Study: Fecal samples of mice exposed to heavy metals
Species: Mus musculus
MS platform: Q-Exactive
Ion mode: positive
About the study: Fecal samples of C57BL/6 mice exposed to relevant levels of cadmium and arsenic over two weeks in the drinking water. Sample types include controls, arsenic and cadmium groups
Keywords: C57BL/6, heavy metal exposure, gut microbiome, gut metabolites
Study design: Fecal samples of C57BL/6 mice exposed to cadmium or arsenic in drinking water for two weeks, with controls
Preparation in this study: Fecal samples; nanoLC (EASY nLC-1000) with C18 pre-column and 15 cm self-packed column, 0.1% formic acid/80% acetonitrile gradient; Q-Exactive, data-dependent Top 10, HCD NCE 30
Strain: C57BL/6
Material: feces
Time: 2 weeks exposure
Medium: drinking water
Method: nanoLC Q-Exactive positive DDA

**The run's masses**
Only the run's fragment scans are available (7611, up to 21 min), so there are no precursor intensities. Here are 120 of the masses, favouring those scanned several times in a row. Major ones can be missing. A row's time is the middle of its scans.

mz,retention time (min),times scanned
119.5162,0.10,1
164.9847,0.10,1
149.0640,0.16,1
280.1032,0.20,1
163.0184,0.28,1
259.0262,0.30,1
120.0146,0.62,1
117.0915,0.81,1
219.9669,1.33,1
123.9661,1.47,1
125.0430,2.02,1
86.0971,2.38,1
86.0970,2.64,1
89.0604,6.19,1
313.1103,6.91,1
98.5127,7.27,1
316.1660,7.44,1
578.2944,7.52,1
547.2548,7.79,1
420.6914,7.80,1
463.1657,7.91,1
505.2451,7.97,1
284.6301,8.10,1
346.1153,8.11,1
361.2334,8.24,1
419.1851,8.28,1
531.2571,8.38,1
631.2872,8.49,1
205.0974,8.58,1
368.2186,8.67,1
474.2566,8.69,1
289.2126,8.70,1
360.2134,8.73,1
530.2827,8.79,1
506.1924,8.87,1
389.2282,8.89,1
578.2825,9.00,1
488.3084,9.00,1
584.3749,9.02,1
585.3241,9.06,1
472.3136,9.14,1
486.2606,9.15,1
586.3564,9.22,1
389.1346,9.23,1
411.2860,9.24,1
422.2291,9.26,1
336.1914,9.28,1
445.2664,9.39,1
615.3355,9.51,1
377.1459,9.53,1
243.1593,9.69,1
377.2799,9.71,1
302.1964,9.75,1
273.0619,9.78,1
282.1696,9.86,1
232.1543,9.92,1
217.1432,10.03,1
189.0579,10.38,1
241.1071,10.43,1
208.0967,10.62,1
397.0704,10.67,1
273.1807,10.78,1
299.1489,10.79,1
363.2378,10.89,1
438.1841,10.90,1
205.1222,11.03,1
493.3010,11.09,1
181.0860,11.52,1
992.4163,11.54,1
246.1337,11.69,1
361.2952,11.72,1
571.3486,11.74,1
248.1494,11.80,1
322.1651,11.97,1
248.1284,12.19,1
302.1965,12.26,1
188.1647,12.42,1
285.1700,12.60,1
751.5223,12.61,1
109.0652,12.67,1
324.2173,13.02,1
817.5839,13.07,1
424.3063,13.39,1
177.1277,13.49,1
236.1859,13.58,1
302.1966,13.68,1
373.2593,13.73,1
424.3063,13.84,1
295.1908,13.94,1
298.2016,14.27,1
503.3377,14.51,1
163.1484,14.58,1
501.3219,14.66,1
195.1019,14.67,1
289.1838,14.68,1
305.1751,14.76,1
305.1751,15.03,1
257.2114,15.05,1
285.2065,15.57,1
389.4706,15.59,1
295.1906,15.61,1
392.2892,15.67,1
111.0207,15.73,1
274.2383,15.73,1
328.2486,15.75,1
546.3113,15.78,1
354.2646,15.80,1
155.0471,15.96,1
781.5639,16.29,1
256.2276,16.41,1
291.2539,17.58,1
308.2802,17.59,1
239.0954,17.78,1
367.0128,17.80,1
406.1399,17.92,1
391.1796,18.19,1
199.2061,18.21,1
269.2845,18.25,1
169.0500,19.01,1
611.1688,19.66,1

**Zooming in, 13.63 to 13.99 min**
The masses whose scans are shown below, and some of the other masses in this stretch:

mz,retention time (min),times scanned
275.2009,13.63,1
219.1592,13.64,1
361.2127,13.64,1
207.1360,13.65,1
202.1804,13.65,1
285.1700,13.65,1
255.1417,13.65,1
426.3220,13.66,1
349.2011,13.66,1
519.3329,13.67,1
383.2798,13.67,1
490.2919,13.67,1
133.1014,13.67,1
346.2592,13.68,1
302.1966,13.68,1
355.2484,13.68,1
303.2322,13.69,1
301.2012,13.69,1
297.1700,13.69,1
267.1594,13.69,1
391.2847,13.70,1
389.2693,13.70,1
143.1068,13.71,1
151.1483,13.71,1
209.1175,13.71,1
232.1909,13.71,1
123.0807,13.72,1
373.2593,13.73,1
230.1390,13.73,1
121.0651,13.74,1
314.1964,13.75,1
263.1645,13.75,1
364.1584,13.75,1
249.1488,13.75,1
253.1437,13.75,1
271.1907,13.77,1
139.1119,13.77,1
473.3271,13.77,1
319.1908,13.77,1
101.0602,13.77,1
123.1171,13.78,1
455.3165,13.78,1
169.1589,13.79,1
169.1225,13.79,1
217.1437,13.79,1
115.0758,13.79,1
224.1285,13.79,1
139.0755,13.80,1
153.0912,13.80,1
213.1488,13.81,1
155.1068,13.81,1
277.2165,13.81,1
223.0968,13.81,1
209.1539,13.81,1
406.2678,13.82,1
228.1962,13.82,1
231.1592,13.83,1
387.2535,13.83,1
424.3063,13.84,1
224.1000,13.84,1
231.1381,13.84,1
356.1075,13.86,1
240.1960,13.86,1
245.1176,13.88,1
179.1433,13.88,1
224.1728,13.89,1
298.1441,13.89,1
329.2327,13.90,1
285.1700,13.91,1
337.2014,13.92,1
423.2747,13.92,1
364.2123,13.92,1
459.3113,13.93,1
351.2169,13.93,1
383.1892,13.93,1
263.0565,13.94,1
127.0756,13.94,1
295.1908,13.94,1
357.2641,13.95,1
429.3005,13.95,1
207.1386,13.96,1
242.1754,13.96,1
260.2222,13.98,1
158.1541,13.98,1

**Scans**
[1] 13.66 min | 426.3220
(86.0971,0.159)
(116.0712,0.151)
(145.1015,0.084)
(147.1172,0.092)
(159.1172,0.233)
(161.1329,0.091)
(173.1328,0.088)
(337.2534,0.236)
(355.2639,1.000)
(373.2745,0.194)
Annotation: Ion formula C24H44NO5+; adduct and structure open. (p = 1.00). Class: Steroids and steroid derivatives.
Peak formulas, by exact mass: 145.1015 C11H13+ | 147.1172 C11H15+ | 159.1172 C12H15+ | 161.1329 C12H17+ | 173.1328 C13H17+ | 337.2534 C24H33O+ | 355.2639 C24H35O2+ | 373.2745 C24H37O3+

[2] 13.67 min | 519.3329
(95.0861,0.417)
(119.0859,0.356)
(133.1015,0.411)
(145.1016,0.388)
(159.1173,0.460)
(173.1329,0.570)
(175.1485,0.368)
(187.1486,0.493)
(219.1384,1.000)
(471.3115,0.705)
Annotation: C30H47O7+; most likely C30H46O7 as [M+H]+. No structure assigned. (p = 0.95).
Peak formulas, by exact mass: 95.0861 C7H11+ | 119.0859 C9H11+ | 133.1015 C10H13+ | 145.1016 C11H13+ | 159.1173 C12H15+ | 173.1329 C13H17+ | 175.1485 C13H19+ | 187.1486 C14H19+ | 219.1384 C14H19O2+ | 471.3115 C29H43O5+

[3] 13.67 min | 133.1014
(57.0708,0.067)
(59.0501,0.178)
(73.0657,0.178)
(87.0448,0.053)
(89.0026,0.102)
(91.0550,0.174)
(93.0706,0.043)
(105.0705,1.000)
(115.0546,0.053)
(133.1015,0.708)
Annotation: Ion formula C10H13+; adduct and structure open. (p = 1.00).
Peak formulas, by exact mass: 57.0708 C4H9+ | 91.0550 C7H7+ | 93.0706 C7H9+ | 105.0705 C8H9+ | 133.1015 C10H13+ precursor

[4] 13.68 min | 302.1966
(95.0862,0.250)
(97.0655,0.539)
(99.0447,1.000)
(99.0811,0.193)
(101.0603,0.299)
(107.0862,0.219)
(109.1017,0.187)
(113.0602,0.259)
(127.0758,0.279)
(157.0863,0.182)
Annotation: C15H28NO5+; most likely C15H24O5 as [M+NH4]+. No structure assigned. (p = 0.96).
Peak formulas, by exact mass: 95.0862 C7H11+ | 97.0655 C6H9O+ | 99.0447 C5H7O2+ | 99.0811 C6H11O+ | 101.0603 C5H9O2+ | 107.0862 C8H11+ | 109.1017 C8H13+ | 113.0602 C6H9O2+ | 127.0758 C7H11O2+ | 157.0863 C8H13O3+

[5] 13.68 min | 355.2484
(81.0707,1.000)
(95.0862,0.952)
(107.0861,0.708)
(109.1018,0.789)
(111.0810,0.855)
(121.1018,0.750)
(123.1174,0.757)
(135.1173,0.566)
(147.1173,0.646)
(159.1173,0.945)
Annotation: Tentative composition C20H35O5+. (p = 0.80).
Peak formulas, by exact mass: 81.0707 C6H9+ | 95.0862 C7H11+ | 107.0861 C8H11+ | 109.1018 C8H13+ | 111.0810 C7H11O+ | 121.1018 C9H13+ | 123.1174 C9H15+ | 135.1173 C10H15+ | 147.1173 C11H15+ | 159.1173 C12H15+

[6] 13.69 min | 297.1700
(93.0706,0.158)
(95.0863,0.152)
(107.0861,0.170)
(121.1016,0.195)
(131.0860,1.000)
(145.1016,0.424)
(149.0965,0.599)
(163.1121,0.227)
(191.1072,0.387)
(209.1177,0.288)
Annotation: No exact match. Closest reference: 12-hydroxyjasmonic acid, O=C(O)CC1CCC(=O)C1CC=CCCO ([M+H]+ 227.1278), shifted by +70.0419 (+C4H6O). Ion C16H25O5+, neutral C16H24O5. Treat the relationship as a lead only.
Peak formulas, by exact mass: 93.0706 C7H9+ | 107.0861 C8H11+ | 121.1016 C9H13+ | 131.0860 C10H11+ | 145.1016 C11H13+ | 149.0965 C10H13O+ | 163.1121 C11H15O+ | 191.1072 C12H15O2+ | 209.1177 C12H17O3+

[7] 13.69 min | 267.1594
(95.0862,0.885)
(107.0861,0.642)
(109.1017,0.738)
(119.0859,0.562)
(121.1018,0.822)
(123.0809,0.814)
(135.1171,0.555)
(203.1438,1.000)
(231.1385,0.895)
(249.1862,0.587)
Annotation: Ion formula C15H23O4+; adduct and structure open. (p = 1.00).
Peak formulas, by exact mass: 95.0862 C7H11+ | 107.0861 C8H11+ | 109.1017 C8H13+ | 119.0859 C9H11+ | 121.1018 C9H13+ | 123.0809 C8H11O+ | 135.1171 C10H15+ | 203.1438 C14H19O+ | 231.1385 C15H19O2+

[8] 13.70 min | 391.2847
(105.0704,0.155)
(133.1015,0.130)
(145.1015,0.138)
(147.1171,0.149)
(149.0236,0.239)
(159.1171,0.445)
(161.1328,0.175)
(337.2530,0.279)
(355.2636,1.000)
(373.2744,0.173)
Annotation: C24H39O4+; most likely C24H38O4 as [M+H]+. No structure assigned. (p = 0.81). Class: Steroids and steroid derivatives.
Peak formulas, by exact mass: 105.0704 C8H9+ | 133.1015 C10H13+ | 145.1015 C11H13+ | 147.1171 C11H15+ | 149.0236 C8H5O3+ | 159.1171 C12H15+ | 161.1328 C12H17+ | 337.2530 C24H33O+ | 355.2636 C24H35O2+ | 373.2744 C24H37O3+
Possible structures for C24H38O4 [M+H]+ (probability): 6% 3beta,6beta-Dihydroxychol-4-en-24-oic Acid, CC(CCC(=O)O)C1CCC2C3CC(O)C4=CC(O)CCC4(C)C3CCC12C | 6% 3beta,7beta-Dihydroxychol-5-en-24-oic Acid, CC(CCC(=O)O)C1CCC2C3C(O)C=C4CC(O)CCC4(C)C3CCC12C | 88% not listed

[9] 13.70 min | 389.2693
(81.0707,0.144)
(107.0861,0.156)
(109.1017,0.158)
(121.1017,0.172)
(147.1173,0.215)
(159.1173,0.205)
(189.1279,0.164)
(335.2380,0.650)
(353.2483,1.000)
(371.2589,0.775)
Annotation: Ion formula C24H37O4+; adduct and structure open. (p = 1.00). Class: Steroids and steroid derivatives.
Peak formulas, by exact mass: 81.0707 C6H9+ | 107.0861 C8H11+ | 109.1017 C8H13+ | 121.1017 C9H13+ | 147.1173 C11H15+ | 159.1173 C12H15+ | 189.1279 C13H17O+ | 335.2380 C24H31O+ | 353.2483 C24H33O2+ | 371.2589 C24H35O3+

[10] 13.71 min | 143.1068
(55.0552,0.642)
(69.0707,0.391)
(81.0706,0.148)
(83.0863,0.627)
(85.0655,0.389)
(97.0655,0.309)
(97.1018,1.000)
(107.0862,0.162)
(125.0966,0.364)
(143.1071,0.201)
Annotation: Ion formula C8H15O2+; adduct and structure open. (p = 1.00).
Peak formulas, by exact mass: 55.0552 C4H7+ | 69.0707 C5H9+ | 81.0706 C6H9+ | 83.0863 C6H11+ | 85.0655 C5H9O+ | 97.0655 C6H9O+ | 97.1018 C7H13+ | 107.0862 C8H11+ | 125.0966 C8H13O+ | 143.1071 C8H15O2+ precursor

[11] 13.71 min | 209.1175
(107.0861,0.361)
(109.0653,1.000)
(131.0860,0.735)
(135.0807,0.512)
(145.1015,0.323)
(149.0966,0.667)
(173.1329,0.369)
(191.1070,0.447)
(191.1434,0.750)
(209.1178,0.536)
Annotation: Ion formula C12H17O3+; adduct and structure open. (p = 0.99).
Peak formulas, by exact mass: 107.0861 C8H11+ | 109.0653 C7H9O+ | 131.0860 C10H11+ | 135.0807 C9H11O+ | 145.1015 C11H13+ | 149.0966 C10H13O+ | 191.1070 C12H15O2+ | 209.1178 C12H17O3+ precursor

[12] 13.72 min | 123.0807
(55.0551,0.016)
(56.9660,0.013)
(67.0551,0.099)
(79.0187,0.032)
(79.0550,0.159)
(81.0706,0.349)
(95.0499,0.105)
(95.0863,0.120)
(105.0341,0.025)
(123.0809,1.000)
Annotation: Ion formula C8H11O+; adduct and structure open. (p = 1.00).
Peak formulas, by exact mass: 55.0551 C4H7+ | 67.0551 C5H7+ | 79.0187 C5H3O+ | 79.0550 C6H7+ | 81.0706 C6H9+ | 95.0499 C6H7O+ | 95.0863 C7H11+ | 123.0809 C8H11O+ precursor

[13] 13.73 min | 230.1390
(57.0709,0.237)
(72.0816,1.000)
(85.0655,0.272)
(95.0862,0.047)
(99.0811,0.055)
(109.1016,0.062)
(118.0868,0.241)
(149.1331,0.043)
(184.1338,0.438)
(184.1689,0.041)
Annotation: C11H20NO4+; most likely C11H19NO4 as [M+H]+. No structure assigned. (p = 0.99). Class: Carboxylic acids and derivatives.
Peak formulas, by exact mass: 57.0709 C4H9+ | 72.0816 C4H10N+ | 85.0655 C5H9O+ | 95.0862 C7H11+ | 99.0811 C6H11O+ | 109.1016 C8H13+ | 118.0868 C5H12NO2+ | 184.1338 C10H18NO2+
Possible structures for C11H19NO4 [M+H]+ (probability): 6% 3-methyl-2-[(4-methyl-2-oxopentanoyl)amino]butanoic acid, CC(C)CC(=O)C(=O)NC(C(=O)O)C(C)C (in silico) | 5% CCC(C)C(=O)C(=O)NC(C(=O)O)C(C)C (in silico) | 4% CCCCC(=O)C(=O)NC(C(=O)O)C(C)C (in silico) | 85% not listed

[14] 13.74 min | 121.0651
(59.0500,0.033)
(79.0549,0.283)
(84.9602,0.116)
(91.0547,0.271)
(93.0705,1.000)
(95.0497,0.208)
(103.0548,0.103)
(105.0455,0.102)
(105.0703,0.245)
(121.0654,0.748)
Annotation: Ion formula C8H9O+; adduct and structure open. (p = 1.00). Class: Benzene and substituted derivatives.
Peak formulas, by exact mass: 79.0549 C6H7+ | 91.0547 C7H7+ | 93.0705 C7H9+ | 95.0497 C6H7O+ | 103.0548 C8H7+ | 121.0654 C8H9O+ precursor

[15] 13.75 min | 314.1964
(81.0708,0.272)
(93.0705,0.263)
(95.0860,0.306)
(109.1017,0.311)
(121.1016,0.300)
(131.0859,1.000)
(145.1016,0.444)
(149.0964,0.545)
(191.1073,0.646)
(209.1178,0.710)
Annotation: Tentative composition C16H28NO5+. (p = 0.71).
Peak formulas, by exact mass: 81.0708 C6H9+ | 93.0705 C7H9+ | 95.0860 C7H11+ | 109.1017 C8H13+ | 121.1016 C9H13+ | 131.0859 C10H11+ | 145.1016 C11H13+ | 149.0964 C10H13O+ | 209.1178 C12H17O3+

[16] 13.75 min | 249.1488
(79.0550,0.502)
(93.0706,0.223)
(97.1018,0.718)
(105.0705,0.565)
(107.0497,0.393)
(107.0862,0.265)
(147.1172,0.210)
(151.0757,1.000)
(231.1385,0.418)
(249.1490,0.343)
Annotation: Ion formula C15H21O3+; adduct and structure open. (p = 1.00).
Peak formulas, by exact mass: 79.0550 C6H7+ | 93.0706 C7H9+ | 97.1018 C7H13+ | 105.0705 C8H9+ | 107.0497 C7H7O+ | 107.0862 C8H11+ | 147.1172 C11H15+ | 151.0757 C9H11O2+ | 231.1385 C15H19O2+ | 249.1490 C15H21O3+ precursor

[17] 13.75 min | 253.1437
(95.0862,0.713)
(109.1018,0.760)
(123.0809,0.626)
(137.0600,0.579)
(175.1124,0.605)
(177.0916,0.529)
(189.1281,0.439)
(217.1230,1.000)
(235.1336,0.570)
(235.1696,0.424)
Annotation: Ion formula C14H21O4+; adduct and structure open. (p = 1.00).
Peak formulas, by exact mass: 95.0862 C7H11+ | 109.1018 C8H13+ | 123.0809 C8H11O+ | 137.0600 C8H9O2+ | 175.1124 C12H15O+ | 177.0916 C11H13O2+ | 189.1281 C13H17O+ | 217.1230 C14H17O2+ | 235.1336 C14H19O3+

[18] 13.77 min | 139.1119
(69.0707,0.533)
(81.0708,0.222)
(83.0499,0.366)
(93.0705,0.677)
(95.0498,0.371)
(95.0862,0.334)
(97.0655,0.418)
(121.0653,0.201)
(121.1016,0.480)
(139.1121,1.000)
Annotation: Ion formula C9H15O+; adduct and structure open. (p = 1.00).
Peak formulas, by exact mass: 69.0707 C5H9+ | 81.0708 C6H9+ | 83.0499 C5H7O+ | 93.0705 C7H9+ | 95.0498 C6H7O+ | 95.0862 C7H11+ | 97.0655 C6H9O+ | 121.1016 C9H13+ | 139.1121 C9H15O+ precursor

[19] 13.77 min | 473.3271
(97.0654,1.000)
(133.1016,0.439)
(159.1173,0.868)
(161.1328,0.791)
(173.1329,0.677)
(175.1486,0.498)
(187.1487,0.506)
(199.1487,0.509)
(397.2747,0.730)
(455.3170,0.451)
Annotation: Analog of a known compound (C=C(C)C1CCC2(C(=O)O)CCC3(C)C(CCC4C5(C)CCC(=O)C(C)(C)C5C(O)CC43C)C12); mass difference +1.9793, +O -CH2. Likely C29H44O5, observed as [M+H]+. The link is tentative.
Peak formulas, by exact mass: 97.0654 C6H9O+ | 133.1016 C10H13+ | 159.1173 C12H15+ | 161.1328 C12H17+ | 173.1329 C13H17+ | 175.1486 C13H19+ | 187.1487 C14H19+ | 199.1487 C15H19+ | 455.3170 C29H43O4+

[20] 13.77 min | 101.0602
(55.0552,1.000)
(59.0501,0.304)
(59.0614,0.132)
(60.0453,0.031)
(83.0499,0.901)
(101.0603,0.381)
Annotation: C5H9O2+; most likely C5H8O2 as [M+H]+. No structure assigned. (p = 0.96). Class: Lactones.
Peak formulas, by exact mass: 55.0552 C4H7+ | 59.0501 C3H7O+ | 83.0499 C5H7O+ | 101.0603 C5H9O2+ precursor
Possible structures for C5H8O2 [M+H]+ (probability): 47% 5-valerolactone, O=C1CCCCO1 | 9% pent-2-enoic acid, CCC=CC(=O)O | 5% 4-ethyloxetan-2-one, CCC1CC(=O)O1 | 39% not listed

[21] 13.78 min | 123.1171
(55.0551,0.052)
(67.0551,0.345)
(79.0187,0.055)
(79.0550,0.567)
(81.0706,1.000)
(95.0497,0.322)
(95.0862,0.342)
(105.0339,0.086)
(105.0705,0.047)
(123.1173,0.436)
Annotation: Ion formula C9H15+; adduct and structure open. (p = 1.00).
Peak formulas, by exact mass: 55.0551 C4H7+ | 67.0551 C5H7+ | 79.0550 C6H7+ | 81.0706 C6H9+ | 95.0862 C7H11+ | 123.1173 C9H15+ precursor

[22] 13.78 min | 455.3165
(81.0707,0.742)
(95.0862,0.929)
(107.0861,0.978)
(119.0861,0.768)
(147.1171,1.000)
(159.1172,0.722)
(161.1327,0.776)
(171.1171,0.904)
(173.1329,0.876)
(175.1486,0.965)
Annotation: Ion formula C29H43O4+; adduct and structure open. (p = 1.00).
Peak formulas, by exact mass: 81.0707 C6H9+ | 95.0862 C7H11+ | 107.0861 C8H11+ | 119.0861 C9H11+ | 147.1171 C11H15+ | 159.1172 C12H15+ | 161.1327 C12H17+ | 171.1171 C13H15+ | 173.1329 C13H17+ | 175.1486 C13H19+

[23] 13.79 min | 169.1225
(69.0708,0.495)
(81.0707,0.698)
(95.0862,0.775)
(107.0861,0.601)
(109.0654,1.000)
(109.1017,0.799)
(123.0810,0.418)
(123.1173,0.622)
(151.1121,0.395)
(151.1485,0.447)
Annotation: Ion formula C10H17O2+; adduct and structure open. (p = 1.00).
Peak formulas, by exact mass: 69.0708 C5H9+ | 81.0707 C6H9+ | 95.0862 C7H11+ | 107.0861 C8H11+ | 109.0654 C7H9O+ | 109.1017 C8H13+ | 123.0810 C8H11O+ | 123.1173 C9H15+ | 151.1121 C10H15O+

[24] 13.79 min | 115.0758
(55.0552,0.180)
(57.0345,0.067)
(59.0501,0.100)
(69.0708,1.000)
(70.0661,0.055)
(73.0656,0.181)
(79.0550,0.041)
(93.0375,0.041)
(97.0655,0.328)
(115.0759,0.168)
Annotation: Ion formula C6H11O2+; adduct and structure open. (p = 1.00). Class: Lactones.
Peak formulas, by exact mass: 55.0552 C4H7+ | 57.0345 C3H5O+ | 59.0501 C3H7O+ | 69.0708 C5H9+ | 73.0656 C4H9O+ | 79.0550 C6H7+ | 97.0655 C6H9O+ | 115.0759 C6H11O2+ precursor

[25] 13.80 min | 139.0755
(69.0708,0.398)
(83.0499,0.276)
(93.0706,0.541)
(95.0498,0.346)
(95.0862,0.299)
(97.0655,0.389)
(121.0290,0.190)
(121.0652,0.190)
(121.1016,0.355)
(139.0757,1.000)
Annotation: Ion formula C8H11O2+; adduct and structure open. (p = 1.00).
Peak formulas, by exact mass: 69.0708 C5H9+ | 83.0499 C5H7O+ | 93.0706 C7H9+ | 95.0498 C6H7O+ | 95.0862 C7H11+ | 97.0655 C6H9O+ | 121.0652 C8H9O+ | 139.0757 C8H11O2+ precursor

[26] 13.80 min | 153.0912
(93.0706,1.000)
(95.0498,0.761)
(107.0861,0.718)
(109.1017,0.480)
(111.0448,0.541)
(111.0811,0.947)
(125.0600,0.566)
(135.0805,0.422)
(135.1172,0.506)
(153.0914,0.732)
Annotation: Ion formula C9H13O2+; adduct and structure open. (p = 1.00).
Peak formulas, by exact mass: 93.0706 C7H9+ | 95.0498 C6H7O+ | 107.0861 C8H11+ | 109.1017 C8H13+ | 111.0448 C6H7O2+ | 111.0811 C7H11O+ | 125.0600 C7H9O2+ | 135.0805 C9H11O+ | 153.0914 C9H13O2+ precursor

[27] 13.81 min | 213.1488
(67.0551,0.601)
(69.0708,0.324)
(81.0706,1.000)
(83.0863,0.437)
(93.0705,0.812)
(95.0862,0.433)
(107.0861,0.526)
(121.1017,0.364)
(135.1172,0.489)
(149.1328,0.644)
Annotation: Ion formula C12H21O3+; adduct and structure open. (p = 1.00).
Peak formulas, by exact mass: 67.0551 C5H7+ | 69.0708 C5H9+ | 81.0706 C6H9+ | 83.0863 C6H11+ | 93.0705 C7H9+ | 95.0862 C7H11+ | 107.0861 C8H11+ | 121.1017 C9H13+ | 135.1172 C10H15+ | 149.1328 C11H17+

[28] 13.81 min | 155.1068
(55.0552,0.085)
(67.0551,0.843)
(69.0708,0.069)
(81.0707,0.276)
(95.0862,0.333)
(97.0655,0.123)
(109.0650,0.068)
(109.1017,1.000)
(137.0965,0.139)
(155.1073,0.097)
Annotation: Ion formula C9H15O2+; adduct and structure open. (p = 1.00).
Peak formulas, by exact mass: 55.0552 C4H7+ | 67.0551 C5H7+ | 69.0708 C5H9+ | 81.0707 C6H9+ | 95.0862 C7H11+ | 97.0655 C6H9O+ | 109.0650 C7H9O+ | 109.1017 C8H13+ | 137.0965 C9H13O+ | 155.1073 C9H15O2+ precursor

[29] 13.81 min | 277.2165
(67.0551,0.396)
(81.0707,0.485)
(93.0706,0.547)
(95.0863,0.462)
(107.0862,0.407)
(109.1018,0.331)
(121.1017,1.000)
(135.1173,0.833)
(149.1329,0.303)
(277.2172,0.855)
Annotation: Ion formula C18H29O2+; adduct and structure open. (p = 1.00).
Peak formulas, by exact mass: 67.0551 C5H7+ | 81.0707 C6H9+ | 93.0706 C7H9+ | 95.0863 C7H11+ | 107.0862 C8H11+ | 109.1018 C8H13+ | 121.1017 C9H13+ | 135.1173 C10H15+ | 149.1329 C11H17+ | 277.2172 C18H29O2+ precursor

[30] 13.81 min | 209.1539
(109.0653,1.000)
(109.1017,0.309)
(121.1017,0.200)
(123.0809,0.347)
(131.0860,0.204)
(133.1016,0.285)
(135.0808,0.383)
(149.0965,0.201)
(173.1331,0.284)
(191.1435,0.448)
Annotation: Ion formula C13H21O2+; adduct and structure open. (p = 1.00).
Peak formulas, by exact mass: 109.0653 C7H9O+ | 109.1017 C8H13+ | 121.1017 C9H13+ | 123.0809 C8H11O+ | 131.0860 C10H11+ | 133.1016 C10H13+ | 135.0808 C9H11O+ | 149.0965 C10H13O+ | 173.1331 C13H17+ | 191.1435 C13H19O+

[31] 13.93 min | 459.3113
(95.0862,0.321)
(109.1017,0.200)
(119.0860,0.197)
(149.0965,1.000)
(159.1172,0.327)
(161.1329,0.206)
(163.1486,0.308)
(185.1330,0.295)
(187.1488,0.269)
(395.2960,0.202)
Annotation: Formula only (level 4): ion C28H43O5+; adduct uncertain.
Peak formulas, by exact mass: 95.0862 C7H11+ | 109.1017 C8H13+ | 119.0860 C9H11+ | 149.0965 C10H13O+ | 159.1172 C12H15+ | 161.1329 C12H17+ | 163.1486 C12H19+ | 185.1330 C14H17+ | 187.1488 C14H19+ | 395.2960 C27H39O2+

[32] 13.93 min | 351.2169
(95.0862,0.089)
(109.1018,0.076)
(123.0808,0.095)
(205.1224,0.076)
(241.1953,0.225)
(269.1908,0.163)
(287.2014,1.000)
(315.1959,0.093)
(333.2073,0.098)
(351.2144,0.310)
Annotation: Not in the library, but it fragments like pinusolidic acid (C=C1CCC2C(C)(C(=O)O)CCCC2(C)C1CCC1=CCOC1=O) offset by +18.0106 = +H2O. That gives C20H31O5+. The scaffold is a hypothesis.
Peak formulas, by exact mass: 95.0862 C7H11+ | 109.1018 C8H13+ | 123.0808 C8H11O+ | 205.1224 C13H17O2+ | 269.1908 C19H25O+ | 287.2014 C19H27O2+ | 315.1959 C20H27O3+ | 333.2073 C20H29O4+ | 351.2144 C20H31O5+ precursor

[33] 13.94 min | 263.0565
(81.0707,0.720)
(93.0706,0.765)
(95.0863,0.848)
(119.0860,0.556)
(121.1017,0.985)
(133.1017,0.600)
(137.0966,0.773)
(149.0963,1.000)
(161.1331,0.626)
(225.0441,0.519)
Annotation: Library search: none. No formula scored well. Small ions: 119.0860 C9H11+, 93.0706 C7H9+.

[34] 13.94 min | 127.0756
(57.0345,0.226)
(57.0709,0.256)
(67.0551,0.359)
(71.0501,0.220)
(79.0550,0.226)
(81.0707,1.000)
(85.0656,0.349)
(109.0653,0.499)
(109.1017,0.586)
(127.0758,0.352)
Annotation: C7H11O2+; most likely C7H10O2 as [M+H]+. No structure assigned. (p = 0.87).
Peak formulas, by exact mass: 57.0345 C3H5O+ | 57.0709 C4H9+ | 67.0551 C5H7+ | 71.0501 C4H7O+ | 79.0550 C6H7+ | 81.0707 C6H9+ | 85.0656 C5H9O+ | 109.0653 C7H9O+ | 127.0758 C7H11O2+ precursor

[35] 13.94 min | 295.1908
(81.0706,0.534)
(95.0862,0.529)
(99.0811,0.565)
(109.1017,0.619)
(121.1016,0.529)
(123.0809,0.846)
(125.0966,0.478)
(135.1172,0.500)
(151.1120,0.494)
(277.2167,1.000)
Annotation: Tentative composition C17H27O4+. (p = 0.73).
Peak formulas, by exact mass: 81.0706 C6H9+ | 95.0862 C7H11+ | 99.0811 C6H11O+ | 109.1017 C8H13+ | 121.1016 C9H13+ | 123.0809 C8H11O+ | 125.0966 C8H13O+ | 135.1172 C10H15+ | 151.1120 C10H15O+

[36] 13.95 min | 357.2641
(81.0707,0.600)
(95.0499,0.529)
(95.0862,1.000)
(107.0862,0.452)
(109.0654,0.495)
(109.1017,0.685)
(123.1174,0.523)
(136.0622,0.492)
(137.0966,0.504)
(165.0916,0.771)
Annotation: C20H37O5+; most likely C20H36O5 as [M+H]+. No structure assigned. (p = 0.78).
Peak formulas, by exact mass: 81.0707 C6H9+ | 95.0499 C6H7O+ | 95.0862 C7H11+ | 107.0862 C8H11+ | 109.0654 C7H9O+ | 109.1017 C8H13+ | 123.1174 C9H15+ | 137.0966 C9H13O+ | 165.0916 C10H13O2+

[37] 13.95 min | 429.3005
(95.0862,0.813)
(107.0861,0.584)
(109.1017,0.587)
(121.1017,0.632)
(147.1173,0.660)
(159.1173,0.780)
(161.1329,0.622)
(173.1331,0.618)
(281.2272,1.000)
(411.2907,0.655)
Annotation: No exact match. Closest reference: Muricholic acid, CC(CCC(=O)O)C1CCC2C3C(O)C(O)C4CC(O)CCC4(C)C3CCC12C ([M+H-2H2O]+ 373.2737), shifted by +56.0262 (+C3H4O). Ion formula C27H41O4+. The formula is firmer than the structure.
Peak formulas, by exact mass: 95.0862 C7H11+ | 107.0861 C8H11+ | 109.1017 C8H13+ | 121.1017 C9H13+ | 147.1173 C11H15+ | 159.1173 C12H15+ | 161.1329 C12H17+ | 173.1331 C13H17+ | 411.2907 C27H39O3+

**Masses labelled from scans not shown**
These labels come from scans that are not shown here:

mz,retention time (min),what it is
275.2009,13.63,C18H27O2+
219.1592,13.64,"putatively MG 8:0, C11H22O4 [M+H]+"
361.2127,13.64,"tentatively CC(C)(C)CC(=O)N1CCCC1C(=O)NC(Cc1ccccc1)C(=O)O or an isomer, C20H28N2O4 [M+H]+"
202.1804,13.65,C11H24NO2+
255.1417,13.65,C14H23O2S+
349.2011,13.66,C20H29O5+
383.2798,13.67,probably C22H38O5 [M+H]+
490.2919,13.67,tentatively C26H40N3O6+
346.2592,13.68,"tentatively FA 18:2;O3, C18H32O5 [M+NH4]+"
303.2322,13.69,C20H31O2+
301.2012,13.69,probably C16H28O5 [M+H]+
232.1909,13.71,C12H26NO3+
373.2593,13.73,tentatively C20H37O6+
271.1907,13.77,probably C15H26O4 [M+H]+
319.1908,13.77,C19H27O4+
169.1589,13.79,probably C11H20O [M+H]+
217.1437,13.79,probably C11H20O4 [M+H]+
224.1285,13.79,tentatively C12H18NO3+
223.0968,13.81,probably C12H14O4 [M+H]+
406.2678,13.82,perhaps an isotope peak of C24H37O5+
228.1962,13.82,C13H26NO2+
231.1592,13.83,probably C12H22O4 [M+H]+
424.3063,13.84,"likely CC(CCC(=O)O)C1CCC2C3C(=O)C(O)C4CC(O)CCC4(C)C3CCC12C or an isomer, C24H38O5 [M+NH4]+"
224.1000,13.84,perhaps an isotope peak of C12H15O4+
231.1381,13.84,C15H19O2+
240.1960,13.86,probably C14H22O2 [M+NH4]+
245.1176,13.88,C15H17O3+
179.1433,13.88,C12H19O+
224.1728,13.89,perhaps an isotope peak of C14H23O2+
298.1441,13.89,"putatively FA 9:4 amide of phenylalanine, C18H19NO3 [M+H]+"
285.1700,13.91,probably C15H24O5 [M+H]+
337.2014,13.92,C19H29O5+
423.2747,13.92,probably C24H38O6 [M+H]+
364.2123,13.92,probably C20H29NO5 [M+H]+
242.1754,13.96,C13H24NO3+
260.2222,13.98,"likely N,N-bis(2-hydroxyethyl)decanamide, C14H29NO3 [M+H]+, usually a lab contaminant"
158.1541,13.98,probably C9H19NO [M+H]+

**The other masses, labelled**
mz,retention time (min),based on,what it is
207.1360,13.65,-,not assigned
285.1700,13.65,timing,probably [M+H]+ of the molecule that gives 302.1966 (C15H24O5)
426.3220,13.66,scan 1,C24H44NO5+
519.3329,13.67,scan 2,probably C30H46O7 [M+H]+
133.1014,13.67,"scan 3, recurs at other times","C10H13+ (perhaps background, or a peak's tail)"
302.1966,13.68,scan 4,probably C15H24O5 [M+NH4]+
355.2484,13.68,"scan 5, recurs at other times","tentatively C20H35O5+ (perhaps background, or a peak's tail)"
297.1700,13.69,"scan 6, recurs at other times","probably C16H24O5 [M+H]+ (perhaps background, or a peak's tail)"
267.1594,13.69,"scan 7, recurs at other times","C15H23O4+ (perhaps background, or a peak's tail)"
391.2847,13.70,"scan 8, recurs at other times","probably C24H38O4 [M+H]+ (perhaps background, or a peak's tail)"
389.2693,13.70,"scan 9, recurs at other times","C24H37O4+ (perhaps background, or a peak's tail)"
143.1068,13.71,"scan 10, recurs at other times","C8H15O2+ (perhaps background, or a peak's tail)"
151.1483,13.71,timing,probably [M+H-H2O]+ of the molecule that gives 169.1589 (C11H20O)
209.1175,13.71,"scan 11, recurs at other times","C12H17O3+ (perhaps background, or a peak's tail)"
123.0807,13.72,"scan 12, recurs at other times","C8H11O+ (perhaps background, or a peak's tail)"
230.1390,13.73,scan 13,probably C11H19NO4 [M+H]+
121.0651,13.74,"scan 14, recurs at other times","C8H9O+ (perhaps background, or a peak's tail)"
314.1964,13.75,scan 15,tentatively C16H28NO5+
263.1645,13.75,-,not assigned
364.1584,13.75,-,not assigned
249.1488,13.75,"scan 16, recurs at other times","C15H21O3+ (perhaps background, or a peak's tail)"
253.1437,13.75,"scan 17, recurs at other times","C14H21O4+ (perhaps background, or a peak's tail)"
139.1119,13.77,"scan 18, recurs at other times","C9H15O+ (perhaps background, or a peak's tail)"
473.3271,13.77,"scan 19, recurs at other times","probably C29H44O5 [M+H]+ (perhaps background, or a peak's tail)"
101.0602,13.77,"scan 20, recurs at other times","probably C5H8O2 [M+H]+ (perhaps background, or a peak's tail)"
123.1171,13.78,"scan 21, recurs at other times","C9H15+ (perhaps background, or a peak's tail)"
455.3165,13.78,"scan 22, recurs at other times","C29H43O4+ (perhaps background, or a peak's tail)"
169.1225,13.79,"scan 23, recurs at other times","C10H17O2+ (perhaps background, or a peak's tail)"
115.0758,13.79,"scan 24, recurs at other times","C6H11O2+ (perhaps background, or a peak's tail)"
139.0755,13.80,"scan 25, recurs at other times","C8H11O2+ (perhaps background, or a peak's tail)"
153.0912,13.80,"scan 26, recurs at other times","C9H13O2+ (perhaps background, or a peak's tail)"
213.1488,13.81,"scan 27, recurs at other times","C12H21O3+ (perhaps background, or a peak's tail)"
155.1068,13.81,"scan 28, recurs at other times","C9H15O2+ (perhaps background, or a peak's tail)"
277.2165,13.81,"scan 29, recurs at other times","C18H29O2+ (perhaps background, or a peak's tail)"
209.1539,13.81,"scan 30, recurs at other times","C13H21O2+ (perhaps background, or a peak's tail)"
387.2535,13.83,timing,probably [M+H-2H2O]+ of the molecule that gives 423.2747 (C24H38O6)
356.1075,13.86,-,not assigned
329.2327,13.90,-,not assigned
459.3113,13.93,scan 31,C28H43O5+
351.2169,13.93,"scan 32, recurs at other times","C20H31O5+ (perhaps background, or a peak's tail)"
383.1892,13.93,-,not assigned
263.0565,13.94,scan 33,not assigned
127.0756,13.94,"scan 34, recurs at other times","probably C7H10O2 [M+H]+ (perhaps background, or a peak's tail)"
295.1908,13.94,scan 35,tentatively C17H27O4+
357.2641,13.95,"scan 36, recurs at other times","probably C20H36O5 [M+H]+ (perhaps background, or a peak's tail)"
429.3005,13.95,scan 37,C27H41O4+
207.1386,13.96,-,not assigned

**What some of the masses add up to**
- At 13.68 min, 2 masses probably come from one molecule, C15H24O5: 302.1966 [M+NH4]+ and 285.1700 [M+H]+.
- At 13.79 min, 2 masses probably come from one molecule, C11H20O: 169.1589 [M+H]+ and 151.1483 [M+H-H2O]+.
- At 13.92 min, 2 masses probably come from one molecule, C24H38O6: 423.2747 [M+H]+ and 387.2535 [M+H-2H2O]+.